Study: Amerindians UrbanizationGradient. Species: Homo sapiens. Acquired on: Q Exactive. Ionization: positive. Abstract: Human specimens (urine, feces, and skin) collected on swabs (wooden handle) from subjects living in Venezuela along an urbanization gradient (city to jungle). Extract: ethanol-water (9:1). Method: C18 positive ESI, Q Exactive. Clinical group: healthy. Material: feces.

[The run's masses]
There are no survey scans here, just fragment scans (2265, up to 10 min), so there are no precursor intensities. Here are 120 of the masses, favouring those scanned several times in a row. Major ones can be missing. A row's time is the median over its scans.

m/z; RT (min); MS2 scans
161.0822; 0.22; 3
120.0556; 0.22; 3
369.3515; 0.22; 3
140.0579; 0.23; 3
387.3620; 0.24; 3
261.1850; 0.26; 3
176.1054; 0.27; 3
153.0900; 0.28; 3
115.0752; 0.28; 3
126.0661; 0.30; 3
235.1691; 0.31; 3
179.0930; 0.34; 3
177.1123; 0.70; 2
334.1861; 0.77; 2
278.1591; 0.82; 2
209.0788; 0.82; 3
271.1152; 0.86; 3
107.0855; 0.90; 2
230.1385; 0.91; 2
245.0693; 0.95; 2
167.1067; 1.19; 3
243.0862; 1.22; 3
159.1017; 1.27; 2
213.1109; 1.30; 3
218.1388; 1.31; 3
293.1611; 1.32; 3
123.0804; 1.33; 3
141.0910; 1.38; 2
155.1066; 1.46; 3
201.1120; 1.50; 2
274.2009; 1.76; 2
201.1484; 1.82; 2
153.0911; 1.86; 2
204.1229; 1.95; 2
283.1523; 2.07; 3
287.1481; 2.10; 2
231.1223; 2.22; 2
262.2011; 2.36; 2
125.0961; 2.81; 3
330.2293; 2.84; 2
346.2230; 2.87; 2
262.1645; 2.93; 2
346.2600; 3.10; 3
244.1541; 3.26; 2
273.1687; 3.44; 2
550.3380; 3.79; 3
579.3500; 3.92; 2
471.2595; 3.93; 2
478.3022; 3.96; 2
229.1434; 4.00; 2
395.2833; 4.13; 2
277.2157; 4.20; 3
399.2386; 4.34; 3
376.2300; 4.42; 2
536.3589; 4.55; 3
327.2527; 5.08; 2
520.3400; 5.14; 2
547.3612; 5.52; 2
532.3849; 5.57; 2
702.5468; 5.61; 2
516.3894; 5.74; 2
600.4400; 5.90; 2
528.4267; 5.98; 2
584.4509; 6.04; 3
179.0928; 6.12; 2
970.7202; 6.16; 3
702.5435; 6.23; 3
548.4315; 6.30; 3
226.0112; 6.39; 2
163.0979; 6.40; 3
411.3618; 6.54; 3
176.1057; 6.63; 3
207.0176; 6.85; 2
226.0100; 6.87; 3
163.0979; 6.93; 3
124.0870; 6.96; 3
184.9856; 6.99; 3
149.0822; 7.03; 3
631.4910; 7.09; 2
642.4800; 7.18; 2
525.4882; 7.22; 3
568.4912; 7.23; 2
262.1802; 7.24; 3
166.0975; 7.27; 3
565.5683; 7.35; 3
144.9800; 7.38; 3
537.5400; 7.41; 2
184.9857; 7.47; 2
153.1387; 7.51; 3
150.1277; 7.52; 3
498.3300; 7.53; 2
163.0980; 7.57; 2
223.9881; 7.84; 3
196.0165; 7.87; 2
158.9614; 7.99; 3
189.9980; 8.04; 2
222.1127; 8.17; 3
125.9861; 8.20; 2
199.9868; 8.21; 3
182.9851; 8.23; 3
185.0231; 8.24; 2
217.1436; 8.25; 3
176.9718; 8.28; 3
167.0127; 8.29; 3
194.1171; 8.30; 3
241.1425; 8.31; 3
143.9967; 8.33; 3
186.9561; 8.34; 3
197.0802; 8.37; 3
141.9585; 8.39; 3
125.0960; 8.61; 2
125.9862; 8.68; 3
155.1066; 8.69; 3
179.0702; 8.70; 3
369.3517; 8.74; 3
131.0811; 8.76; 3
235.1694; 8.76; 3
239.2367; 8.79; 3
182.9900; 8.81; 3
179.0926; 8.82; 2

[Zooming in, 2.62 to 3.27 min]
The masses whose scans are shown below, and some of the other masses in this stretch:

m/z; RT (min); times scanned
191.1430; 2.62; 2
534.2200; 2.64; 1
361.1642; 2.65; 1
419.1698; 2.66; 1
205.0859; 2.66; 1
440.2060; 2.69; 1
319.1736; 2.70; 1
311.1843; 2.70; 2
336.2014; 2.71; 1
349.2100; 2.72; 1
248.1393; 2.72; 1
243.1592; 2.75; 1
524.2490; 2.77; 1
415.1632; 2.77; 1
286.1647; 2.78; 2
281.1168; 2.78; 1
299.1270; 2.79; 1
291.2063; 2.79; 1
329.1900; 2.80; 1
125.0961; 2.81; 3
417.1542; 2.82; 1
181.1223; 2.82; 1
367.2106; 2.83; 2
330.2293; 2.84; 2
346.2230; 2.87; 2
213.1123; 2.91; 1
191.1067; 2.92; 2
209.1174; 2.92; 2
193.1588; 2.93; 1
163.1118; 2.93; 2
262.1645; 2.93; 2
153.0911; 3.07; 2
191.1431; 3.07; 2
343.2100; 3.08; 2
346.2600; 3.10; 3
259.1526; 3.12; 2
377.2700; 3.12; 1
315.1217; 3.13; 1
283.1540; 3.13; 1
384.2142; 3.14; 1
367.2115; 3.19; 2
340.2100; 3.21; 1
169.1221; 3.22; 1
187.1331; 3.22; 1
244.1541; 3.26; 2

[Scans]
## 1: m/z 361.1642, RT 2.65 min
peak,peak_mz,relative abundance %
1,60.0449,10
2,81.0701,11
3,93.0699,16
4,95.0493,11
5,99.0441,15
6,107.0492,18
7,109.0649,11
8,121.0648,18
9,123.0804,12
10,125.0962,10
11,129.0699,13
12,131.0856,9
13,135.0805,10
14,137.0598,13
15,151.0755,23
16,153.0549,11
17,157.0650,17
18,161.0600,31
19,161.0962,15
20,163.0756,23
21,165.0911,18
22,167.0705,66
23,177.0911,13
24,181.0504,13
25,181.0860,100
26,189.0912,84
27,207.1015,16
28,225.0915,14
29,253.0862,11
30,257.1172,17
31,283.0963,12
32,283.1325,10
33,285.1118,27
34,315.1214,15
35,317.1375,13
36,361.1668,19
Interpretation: The ion is C20H25O6+. (p = 1.00).
Peak assignments: 361.1668 = precursor; 317.1375 = C18H21O5+ (loss of C2H4O); 285.1118 = C17H17O4+ (loss of C3H8O2); 283.1325 = C18H19O3+ (loss of C2H6O3); 283.0963 = C17H15O4+; 257.1172 = C16H17O3+; 225.0915 = C15H13O2+; 207.1015 = C12H15O3+; 189.0912 = C12H13O2+; 181.0860 = C10H13O3+; 181.0504 = C9H9O4+; 177.0911 = C11H13O2+; 167.0705 = C9H11O3+; 165.0911 = C10H13O2+; 163.0756 = C10H11O2+; 161.0962 = C11H13O+; 161.0600 = C10H9O2+; 157.0650 = C11H9O+; 153.0549 = C8H9O3+; 151.0755 = C9H11O2+; 137.0598 = C8H9O2+; 135.0805 = C9H11O+; 131.0856 = C10H11+; 129.0699 = C10H9+; 121.0648 = C8H9O+; 109.0649 = C7H9O+; 107.0492 = C7H7O+; 99.0441 = C5H7O2+; 95.0493 = C6H7O+; 93.0699 = C7H9+; 81.0701 = C6H9+

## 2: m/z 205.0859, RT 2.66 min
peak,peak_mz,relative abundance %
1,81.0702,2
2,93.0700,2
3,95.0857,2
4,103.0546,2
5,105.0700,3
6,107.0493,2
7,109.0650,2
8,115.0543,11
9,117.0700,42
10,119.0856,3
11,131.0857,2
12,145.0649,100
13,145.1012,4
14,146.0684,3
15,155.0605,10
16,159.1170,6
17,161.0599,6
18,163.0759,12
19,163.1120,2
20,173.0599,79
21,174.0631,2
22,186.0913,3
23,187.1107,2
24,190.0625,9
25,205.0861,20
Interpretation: The ion is C12H13O3+. (p = 1.00).
Peak assignments: 205.0861 = precursor; 173.0599 = C11H9O2+ (loss of CH4O); 163.0759 = C10H11O2+ (loss of C2H2O); 161.0599 = C10H9O2+ (loss of C2H4O); 145.0649 = C10H9O+ (loss of C2H4O2); 117.0700 = C9H9+ (loss of C3H4O3); 115.0543 = C9H7+ (loss of C3H6O3)

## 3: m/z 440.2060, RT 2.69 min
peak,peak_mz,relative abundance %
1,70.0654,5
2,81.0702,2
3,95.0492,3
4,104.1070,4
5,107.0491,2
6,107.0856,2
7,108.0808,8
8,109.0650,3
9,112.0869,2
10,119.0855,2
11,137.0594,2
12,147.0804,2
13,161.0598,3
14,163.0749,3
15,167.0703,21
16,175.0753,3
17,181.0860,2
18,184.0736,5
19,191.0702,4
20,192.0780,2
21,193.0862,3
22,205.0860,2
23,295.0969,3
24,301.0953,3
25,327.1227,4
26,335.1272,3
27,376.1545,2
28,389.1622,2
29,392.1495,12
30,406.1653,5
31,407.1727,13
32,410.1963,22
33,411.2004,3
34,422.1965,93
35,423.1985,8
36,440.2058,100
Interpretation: The ion is C25H30NO6+. (p = 0.99).
Peak assignments: 440.2058 = precursor; 422.1965 = C25H28NO5+ (loss of H2O); 410.1963 = C24H28NO5+ (loss of CH2O); 407.1727 = C24H25NO5+•; 406.1653 = C24H24NO5+; 392.1495 = C23H22NO5+; 327.1227 = C19H19O5+; 191.0702 = C11H11O3+; 167.0703 = C9H11O3+; 108.0808 = C7H10N+; 70.0654 = C4H8N+

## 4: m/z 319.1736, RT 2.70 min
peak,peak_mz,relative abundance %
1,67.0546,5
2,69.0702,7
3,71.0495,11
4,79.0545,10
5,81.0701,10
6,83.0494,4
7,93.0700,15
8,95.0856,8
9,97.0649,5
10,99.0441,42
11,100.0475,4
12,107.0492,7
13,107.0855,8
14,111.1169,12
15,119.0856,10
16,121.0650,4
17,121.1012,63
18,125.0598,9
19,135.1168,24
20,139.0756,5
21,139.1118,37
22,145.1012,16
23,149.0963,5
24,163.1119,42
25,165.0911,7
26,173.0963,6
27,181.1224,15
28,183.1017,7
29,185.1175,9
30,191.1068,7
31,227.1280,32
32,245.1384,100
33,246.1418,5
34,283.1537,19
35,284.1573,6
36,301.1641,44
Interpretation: C15H27O7+; most likely C15H26O7 as [M+H]+. No structure assigned. (p = 0.99).
Peak assignments: 301.1641 = C15H25O6+ (loss of H2O); 283.1537 = C15H23O5+ (loss of 2 H2O); 245.1384 = C12H21O5+ (loss of C3H6O2); 227.1280 = C12H19O4+ (loss of C3H8O3); 191.1068 = C12H15O2+; 185.1175 = C10H17O3+; 183.1017 = C10H15O3+; 181.1224 = C11H17O2+; 173.0963 = C12H13O+; 165.0911 = C10H13O2+; 163.1119 = C11H15O+; 149.0963 = C10H13O+; 145.1012 = C11H13+; 139.1118 = C9H15O+; 139.0756 = C8H11O2+; 135.1168 = C10H15+; 125.0598 = C7H9O2+; 121.0650 = C8H9O+; 119.0856 = C9H11+; 111.1169 = C8H15+; 107.0855 = C8H11+; 107.0492 = C7H7O+; 99.0441 = C5H7O2+; 97.0649 = C6H9O+; 95.0856 = C7H11+; 93.0700 = C7H9+; 83.0494 = C5H7O+; 81.0701 = C6H9+; 79.0545 = C6H7+; 71.0495 = C4H7O+; 69.0702 = C5H9+; 67.0546 = C5H7+

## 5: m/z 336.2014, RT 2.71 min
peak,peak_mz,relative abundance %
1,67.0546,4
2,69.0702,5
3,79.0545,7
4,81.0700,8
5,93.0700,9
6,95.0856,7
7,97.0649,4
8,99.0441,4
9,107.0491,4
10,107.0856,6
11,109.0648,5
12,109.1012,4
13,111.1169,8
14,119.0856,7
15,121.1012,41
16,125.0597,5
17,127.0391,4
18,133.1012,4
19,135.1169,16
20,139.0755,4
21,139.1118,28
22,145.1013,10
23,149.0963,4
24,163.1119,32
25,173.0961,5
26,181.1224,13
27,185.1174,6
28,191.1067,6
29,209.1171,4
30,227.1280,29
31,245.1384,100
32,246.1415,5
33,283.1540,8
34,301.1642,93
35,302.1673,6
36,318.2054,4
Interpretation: Appears at about the same time as scan 4, and together they fit one molecule, C15H26O7, as [M+H]+ there and [M+NH4]+ here. That would make the ion C15H30NO7+.
Peak assignments: 301.1642 = C15H25O6+ (loss of H2O + NH3); 283.1540 = C15H23O5+ (loss of 2 H2O + NH3); 245.1384 = C12H21O5+ (loss of C3H9NO2); 227.1280 = C12H19O4+; 209.1171 = C12H17O3+; 191.1067 = C12H15O2+; 185.1174 = C10H17O3+; 181.1224 = C11H17O2+; 173.0961 = C12H13O+; 163.1119 = C11H15O+; 149.0963 = C10H13O+; 145.1013 = C11H13+; 139.1118 = C9H15O+; 139.0755 = C8H11O2+; 135.1169 = C10H15+; 125.0597 = C7H9O2+; 119.0856 = C9H11+; 111.1169 = C8H15+; 109.0648 = C7H9O+; 107.0856 = C8H11+; 107.0491 = C7H7O+; 99.0441 = C5H7O2+; 97.0649 = C6H9O+; 95.0856 = C7H11+; 93.0700 = C7H9+; 81.0700 = C6H9+; 79.0545 = C6H7+; 69.0702 = C5H9+; 67.0546 = C5H7+

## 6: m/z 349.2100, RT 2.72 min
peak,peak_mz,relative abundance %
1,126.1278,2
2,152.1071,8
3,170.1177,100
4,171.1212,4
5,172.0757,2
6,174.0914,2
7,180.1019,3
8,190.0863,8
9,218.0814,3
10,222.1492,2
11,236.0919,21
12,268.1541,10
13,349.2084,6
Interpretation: C19H29N2O4+; most likely C19H28N2O4 as [M+H]+. No structure assigned. (p = 0.76).
Peak assignments: 349.2084 = precursor; 268.1541 = C14H22NO4+ (loss of C5H7N); 236.0919 = C12H14NO4+; 190.0863 = C11H12NO2+; 170.1177 = C9H16NO2+; 152.1071 = C9H14NO+

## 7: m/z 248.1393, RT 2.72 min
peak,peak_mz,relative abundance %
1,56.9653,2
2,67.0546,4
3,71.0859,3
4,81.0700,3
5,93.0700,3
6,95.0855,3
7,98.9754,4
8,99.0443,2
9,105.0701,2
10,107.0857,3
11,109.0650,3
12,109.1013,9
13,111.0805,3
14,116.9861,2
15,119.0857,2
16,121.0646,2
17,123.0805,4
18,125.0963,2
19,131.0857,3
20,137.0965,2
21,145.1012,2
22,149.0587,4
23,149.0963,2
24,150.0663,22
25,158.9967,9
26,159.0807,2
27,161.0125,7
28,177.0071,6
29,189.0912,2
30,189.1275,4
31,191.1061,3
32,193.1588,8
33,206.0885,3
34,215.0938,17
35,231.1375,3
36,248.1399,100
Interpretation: Ion formula probably C13H18N3O2+. (p = 0.68).
Peak assignments: 248.1399 = precursor; 231.1375 = C13H17N3O+•; 215.0938 = C13H13NO2+•; 191.1061 = C12H15O2+ (loss of CH3N3); 189.0912 = C12H13O2+ (loss of CH5N3); 159.0807 = C11H11O+ (loss of C2H7N3O); 150.0663 = C7H8N3O+ (loss of C6H10O); 149.0963 = C10H13O+ (loss of C3H5N3O); 149.0587 = C7H7N3O+•; 145.1012 = C11H13+; 137.0965 = C9H13O+; 131.0857 = C10H11+; 121.0646 = C8H9O+; 119.0857 = C9H11+; 111.0805 = C7H11O+; 109.1013 = C8H13+; 109.0650 = C7H9O+; 107.0857 = C8H11+; 105.0701 = C8H9+; 99.0443 = C5H7O2+; 95.0855 = C7H11+; 93.0700 = C7H9+; 81.0700 = C6H9+; 71.0859 = C5H11+; 67.0546 = C5H7+

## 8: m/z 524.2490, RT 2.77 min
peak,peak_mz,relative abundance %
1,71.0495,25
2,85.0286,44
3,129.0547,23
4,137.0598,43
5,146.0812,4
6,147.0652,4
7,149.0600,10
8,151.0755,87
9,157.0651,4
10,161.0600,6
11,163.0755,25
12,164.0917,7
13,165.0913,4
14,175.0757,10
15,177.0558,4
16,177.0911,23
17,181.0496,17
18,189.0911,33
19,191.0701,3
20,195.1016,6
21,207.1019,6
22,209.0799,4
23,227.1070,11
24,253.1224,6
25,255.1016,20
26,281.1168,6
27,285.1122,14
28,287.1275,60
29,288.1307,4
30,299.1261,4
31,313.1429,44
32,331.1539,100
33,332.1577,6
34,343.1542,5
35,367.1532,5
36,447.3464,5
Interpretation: Tentatively COc1ccc(C2Oc3c(OC)cc(CCCO)cc3C2COC2OC(C)C(O)C(O)C2O)cc1O or a related isomer (C26H34O10, [M+NH4]+). (p = 0.52). Likely class: 2-arylbenzofuran flavonoids.
Peak assignments: 343.1542 = C20H23O5+; 331.1539 = C19H23O5+; 313.1429 = C19H21O4+; 287.1275 = C17H19O4+; 285.1122 = C17H17O4+; 281.1168 = C18H17O3+; 255.1016 = C16H15O3+; 253.1224 = C17H17O2+; 227.1070 = C15H15O2+; 207.1019 = C12H15O3+; 195.1016 = C11H15O3+; 189.0911 = C12H13O2+; 181.0496 = C9H9O4+; 177.0911 = C11H13O2+; 175.0757 = C11H11O2+; 165.0913 = C10H13O2+; 164.0917 = C6H14NO4+; 163.0755 = C10H11O2+; 161.0600 = C10H9O2+; 157.0651 = C11H9O+; 151.0755 = C9H11O2+; 149.0600 = C9H9O2+; 147.0652 = C6H11O4+; 137.0598 = C8H9O2+; 129.0547 = C6H9O3+; 85.0286 = C4H5O2+; 71.0495 = C4H7O+

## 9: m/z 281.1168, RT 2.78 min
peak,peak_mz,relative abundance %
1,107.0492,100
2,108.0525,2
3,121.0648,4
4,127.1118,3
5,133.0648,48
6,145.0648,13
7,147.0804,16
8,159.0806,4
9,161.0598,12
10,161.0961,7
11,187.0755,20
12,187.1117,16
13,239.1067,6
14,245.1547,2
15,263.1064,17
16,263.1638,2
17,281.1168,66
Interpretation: The ion is C18H17O3+. (p = 1.00).
Peak assignments: 281.1168 = precursor; 263.1064 = C18H15O2+ (loss of H2O); 239.1067 = C16H15O2+ (loss of C2H2O); 187.0755 = C12H11O2+ (loss of C6H6O); 161.0961 = C11H13O+; 161.0598 = C10H9O2+; 159.0806 = C11H11O+; 147.0804 = C10H11O+; 145.0648 = C10H9O+; 133.0648 = C9H9O+; 121.0648 = C8H9O+; 107.0492 = C7H7O+

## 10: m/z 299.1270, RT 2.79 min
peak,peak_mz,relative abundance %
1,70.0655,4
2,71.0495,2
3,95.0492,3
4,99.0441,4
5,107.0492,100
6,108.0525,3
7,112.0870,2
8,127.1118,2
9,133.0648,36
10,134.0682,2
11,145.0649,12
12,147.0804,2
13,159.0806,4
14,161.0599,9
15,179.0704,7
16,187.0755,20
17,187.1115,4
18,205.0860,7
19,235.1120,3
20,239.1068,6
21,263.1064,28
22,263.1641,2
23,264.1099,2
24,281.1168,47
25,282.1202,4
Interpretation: [M+H]+ of C18H18O4. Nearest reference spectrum Enterolactone, O=C1OCC(Cc2cccc(O)c2)C1Cc1cccc(O)c1; the fit is partial, so an isomer is as likely. Compound class: Lignans, neolignans and related compounds / Furanoid lignans.
Peak assignments: 281.1168 = C18H17O3+ (loss of H2O); 263.1064 = C18H15O2+ (loss of 2 H2O); 239.1068 = C16H15O2+ (loss of C2H4O2); 235.1120 = C17H15O+ (loss of CH2O2 + H2O); 205.0860 = C12H13O3+ (loss of C6H6O); 187.0755 = C12H11O2+; 179.0704 = C10H11O3+; 161.0599 = C10H9O2+; 159.0806 = C11H11O+; 145.0649 = C10H9O+; 133.0648 = C9H9O+; 107.0492 = C7H7O+

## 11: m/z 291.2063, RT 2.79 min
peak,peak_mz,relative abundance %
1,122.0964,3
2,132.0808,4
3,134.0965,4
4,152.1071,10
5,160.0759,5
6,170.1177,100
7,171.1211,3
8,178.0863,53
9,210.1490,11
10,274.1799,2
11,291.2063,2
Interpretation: Ion formula probably C17H27N2O2+. (p = 0.81).
Peak assignments: 291.2063 = precursor; 210.1490 = C12H20NO2+ (loss of C5H7N); 178.0863 = C10H12NO2+; 170.1177 = C9H16NO2+; 160.0759 = C10H10NO+; 152.1071 = C9H14NO+

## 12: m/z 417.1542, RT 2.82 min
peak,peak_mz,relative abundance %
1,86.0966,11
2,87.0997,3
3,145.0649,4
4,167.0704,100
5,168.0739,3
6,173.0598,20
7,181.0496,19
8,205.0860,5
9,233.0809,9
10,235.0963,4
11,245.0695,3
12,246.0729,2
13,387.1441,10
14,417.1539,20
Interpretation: Neutral losses: CH2O to 387.1441. Small ions: 86.0966 C5H12N+.

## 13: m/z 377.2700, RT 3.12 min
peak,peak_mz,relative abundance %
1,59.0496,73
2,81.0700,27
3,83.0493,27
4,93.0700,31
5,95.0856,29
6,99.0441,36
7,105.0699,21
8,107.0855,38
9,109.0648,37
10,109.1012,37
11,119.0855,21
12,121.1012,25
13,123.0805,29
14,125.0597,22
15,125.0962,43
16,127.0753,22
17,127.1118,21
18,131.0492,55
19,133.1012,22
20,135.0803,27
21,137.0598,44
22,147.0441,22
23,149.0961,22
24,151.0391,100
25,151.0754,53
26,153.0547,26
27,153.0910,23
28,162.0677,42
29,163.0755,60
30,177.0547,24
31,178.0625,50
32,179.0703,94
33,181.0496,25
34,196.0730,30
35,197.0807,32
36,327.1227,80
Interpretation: Ion formula probably C23H37O4+. (p = 0.56).
Peak assignments: 197.0807 = C10H13O4+; 196.0730 = C10H12O4+•; 181.0496 = C9H9O4+; 179.0703 = C10H11O3+; 178.0625 = C10H10O3+•; 177.0547 = C10H9O3+; 163.0755 = C10H11O2+; 162.0677 = C10H10O2+•; 153.0910 = C9H13O2+; 153.0547 = C8H9O3+; 151.0754 = C9H11O2+; 151.0391 = C8H7O3+; 149.0961 = C10H13O+; 147.0441 = C9H7O2+; 137.0598 = C8H9O2+; 135.0803 = C9H11O+; 131.0492 = C9H7O+; 127.1118 = C8H15O+; 127.0753 = C7H11O2+; 125.0597 = C7H9O2+; 119.0855 = C9H11+; 109.1012 = C8H13+; 109.0648 = C7H9O+; 107.0855 = C8H11+; 105.0699 = C8H9+; 99.0441 = C5H7O2+; 95.0856 = C7H11+; 93.0700 = C7H9+; 83.0493 = C5H7O+; 81.0700 = C6H9+; 59.0496 = C3H7O+

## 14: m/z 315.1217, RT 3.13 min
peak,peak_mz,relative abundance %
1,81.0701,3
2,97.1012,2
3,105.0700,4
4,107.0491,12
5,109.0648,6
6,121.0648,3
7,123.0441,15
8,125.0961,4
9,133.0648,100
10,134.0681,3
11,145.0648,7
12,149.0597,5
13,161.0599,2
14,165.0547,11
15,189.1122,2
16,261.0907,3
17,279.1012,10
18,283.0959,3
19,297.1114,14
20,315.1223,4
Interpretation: C18H19O5+; most likely C18H18O5 as [M+H]+. No structure assigned. (p = 0.97). Likely class: Furanoid lignans.
Peak assignments: 315.1223 = precursor; 297.1114 = C18H17O4+ (loss of H2O); 279.1012 = C18H15O3+ (loss of 2 H2O); 165.0547 = C9H9O3+; 149.0597 = C9H9O2+; 145.0648 = C10H9O+; 133.0648 = C9H9O+; 123.0441 = C7H7O2+; 109.0648 = C7H9O+; 107.0491 = C7H7O+; 105.0700 = C8H9+
Possible structures for C18H18O5 [M+H]+ (probability): 5-Hydroxyenterolactone, O=C1OCC(Cc2cccc(O)c2)C1Cc1cc(O)cc(O)c1: 26%; 4'-Hydroxyenterolactone, O=C1OCC(Cc2ccc(O)c(O)c2)C1Cc1cccc(O)c1: 10%; 4-Hydroxyenterolactone, O=C1OCC(Cc2cccc(O)c2)C1Cc1ccc(O)c(O)c1: 8%; 6'-Hydroxyenterolactone, O=C1OCC(Cc2cc(O)ccc2O)C1Cc1cccc(O)c1: 4%; 6-Hydroxyenterolactone, O=C1OCC(Cc2cccc(O)c2)C1Cc1cc(O)ccc1O: 4%; none of these: 48%

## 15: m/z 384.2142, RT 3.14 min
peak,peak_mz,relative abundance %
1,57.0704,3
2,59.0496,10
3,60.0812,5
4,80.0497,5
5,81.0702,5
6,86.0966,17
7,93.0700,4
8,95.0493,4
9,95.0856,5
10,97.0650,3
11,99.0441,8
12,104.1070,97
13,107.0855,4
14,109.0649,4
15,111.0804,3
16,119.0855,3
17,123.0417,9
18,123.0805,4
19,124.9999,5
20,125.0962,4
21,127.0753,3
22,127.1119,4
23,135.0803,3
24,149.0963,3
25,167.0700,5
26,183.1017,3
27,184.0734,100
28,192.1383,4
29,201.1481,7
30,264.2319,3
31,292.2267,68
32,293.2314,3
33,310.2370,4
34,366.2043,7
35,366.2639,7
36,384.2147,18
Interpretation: Tentatively the lipid LPC 8:0 (C16H34NO7P, [M+H]+). (p = 0.57).
Peak assignments: 384.2147 = precursor; 366.2043 = C16H33NO6P+ (loss of H2O); 201.1481 = C11H21O3+; 184.0734 = C5H15NO4P+; 167.0700 = C9H11O3+; 124.9999 = C2H6O4P+; 109.0649 = C7H9O+; 104.1070 = C5H14NO+; 99.0441 = C5H7O2+; 95.0856 = C7H11+; 86.0966 = C5H12N+; 81.0702 = C6H9+; 80.0497 = C5H6N+; 60.0812 = C3H10N+; 59.0496 = C3H7O+

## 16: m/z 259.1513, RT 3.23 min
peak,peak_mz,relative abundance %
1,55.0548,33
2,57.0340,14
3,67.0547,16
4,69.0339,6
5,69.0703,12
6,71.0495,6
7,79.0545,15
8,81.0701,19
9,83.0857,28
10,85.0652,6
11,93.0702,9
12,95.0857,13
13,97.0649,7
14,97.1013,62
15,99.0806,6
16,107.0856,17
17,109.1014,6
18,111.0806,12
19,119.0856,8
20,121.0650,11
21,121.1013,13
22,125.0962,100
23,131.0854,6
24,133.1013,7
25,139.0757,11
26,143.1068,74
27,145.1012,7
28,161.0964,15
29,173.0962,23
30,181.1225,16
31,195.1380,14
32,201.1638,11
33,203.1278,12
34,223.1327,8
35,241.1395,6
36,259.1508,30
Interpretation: Ion formula probably C9H19N6O3+. The call may need more than this one scan. (p = 0.66).
Peak assignments: 259.1508 = precursor; 85.0652 = C5H9O+; 71.0495 = C4H7O+; 69.0703 = C5H9+; 69.0339 = C4H5O+; 67.0547 = C5H7+; 57.0340 = C3H5O+; 55.0548 = C4H7+
Possible structures for C9H18N6O3 [M+H]+ (probability): NC(=O)C(CCCN=C(N)N)NC(=O)CNC=O: 10%; NC(=O)CNC(=O)C(CCCN=C(N)N)NC=O (in silico): 9%; none of these: 81%

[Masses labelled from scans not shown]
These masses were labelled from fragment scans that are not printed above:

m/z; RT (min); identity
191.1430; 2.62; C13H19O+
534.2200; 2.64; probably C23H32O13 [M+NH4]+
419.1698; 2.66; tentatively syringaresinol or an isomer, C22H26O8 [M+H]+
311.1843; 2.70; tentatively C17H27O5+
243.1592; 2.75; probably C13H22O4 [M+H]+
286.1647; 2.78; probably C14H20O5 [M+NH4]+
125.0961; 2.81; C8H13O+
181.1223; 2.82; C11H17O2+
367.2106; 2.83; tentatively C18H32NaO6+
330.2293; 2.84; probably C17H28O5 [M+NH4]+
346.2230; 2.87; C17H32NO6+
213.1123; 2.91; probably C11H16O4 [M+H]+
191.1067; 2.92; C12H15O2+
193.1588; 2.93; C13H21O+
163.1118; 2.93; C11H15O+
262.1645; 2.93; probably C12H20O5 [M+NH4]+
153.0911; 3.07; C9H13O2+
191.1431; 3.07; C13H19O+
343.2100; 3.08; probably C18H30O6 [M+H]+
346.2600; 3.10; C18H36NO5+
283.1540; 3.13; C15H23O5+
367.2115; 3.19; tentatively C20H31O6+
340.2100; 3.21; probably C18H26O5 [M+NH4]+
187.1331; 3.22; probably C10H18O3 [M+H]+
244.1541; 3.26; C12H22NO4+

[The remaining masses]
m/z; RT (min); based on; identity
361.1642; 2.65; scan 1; C20H25O6+
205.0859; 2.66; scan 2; C12H13O3+
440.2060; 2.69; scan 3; C25H30NO6+
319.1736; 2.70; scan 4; probably C15H26O7 [M+H]+
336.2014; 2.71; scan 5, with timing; probably [M+NH4]+ of the molecule that gives 319.1736 (C15H26O7)
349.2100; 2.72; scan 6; probably C19H28N2O4 [M+H]+
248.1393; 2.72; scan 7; tentatively C13H18N3O2+
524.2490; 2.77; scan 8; tentatively COc1ccc(C2Oc3c(OC)cc(CCCO)cc3C2COC2OC(C)C(O)C(O)C2O)cc1O or an isomer, C26H34O10 [M+NH4]+
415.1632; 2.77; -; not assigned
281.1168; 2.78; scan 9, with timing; probably [M+H-H2O]+ of the molecule that gives 299.1270 (tentatively Enterolactone or an isomer)
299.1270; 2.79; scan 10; tentatively Enterolactone or an isomer, C18H18O4 [M+H]+
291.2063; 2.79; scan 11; tentatively C17H27N2O2+
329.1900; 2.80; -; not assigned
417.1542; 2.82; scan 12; not assigned
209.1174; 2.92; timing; probably [M+H-2H2O]+ of the molecule that gives 262.1645 (C12H20O5)
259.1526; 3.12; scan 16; tentatively C9H19N6O3+
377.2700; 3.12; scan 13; tentatively C23H37O4+
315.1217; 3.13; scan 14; probably C18H18O5 [M+H]+
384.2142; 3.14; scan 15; tentatively LPC 8:0, C16H34NO7P [M+H]+
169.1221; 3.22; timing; probably [M+H-H2O]+ of the molecule that gives 187.1331 (C10H18O3)

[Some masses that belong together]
- At 2.70 min, 2 masses probably come from one molecule, C15H26O7: 319.1736 [M+H]+ and 336.2014 [M+NH4]+.
- At 2.79 min, 2 masses probably come from one molecule, tentatively Enterolactone or an isomer (C18H18O4): 299.1270 [M+H]+ and 281.1168 [M+H-H2O]+.
- At 2.93 min, 2 masses probably come from one molecule, C12H20O5: 262.1645 [M+NH4]+ and 209.1174 [M+H-2H2O]+.
- At 3.22 min, 2 masses probably come from one molecule, C10H18O3: 187.1331 [M+H]+ and 169.1221 [M+H-H2O]+.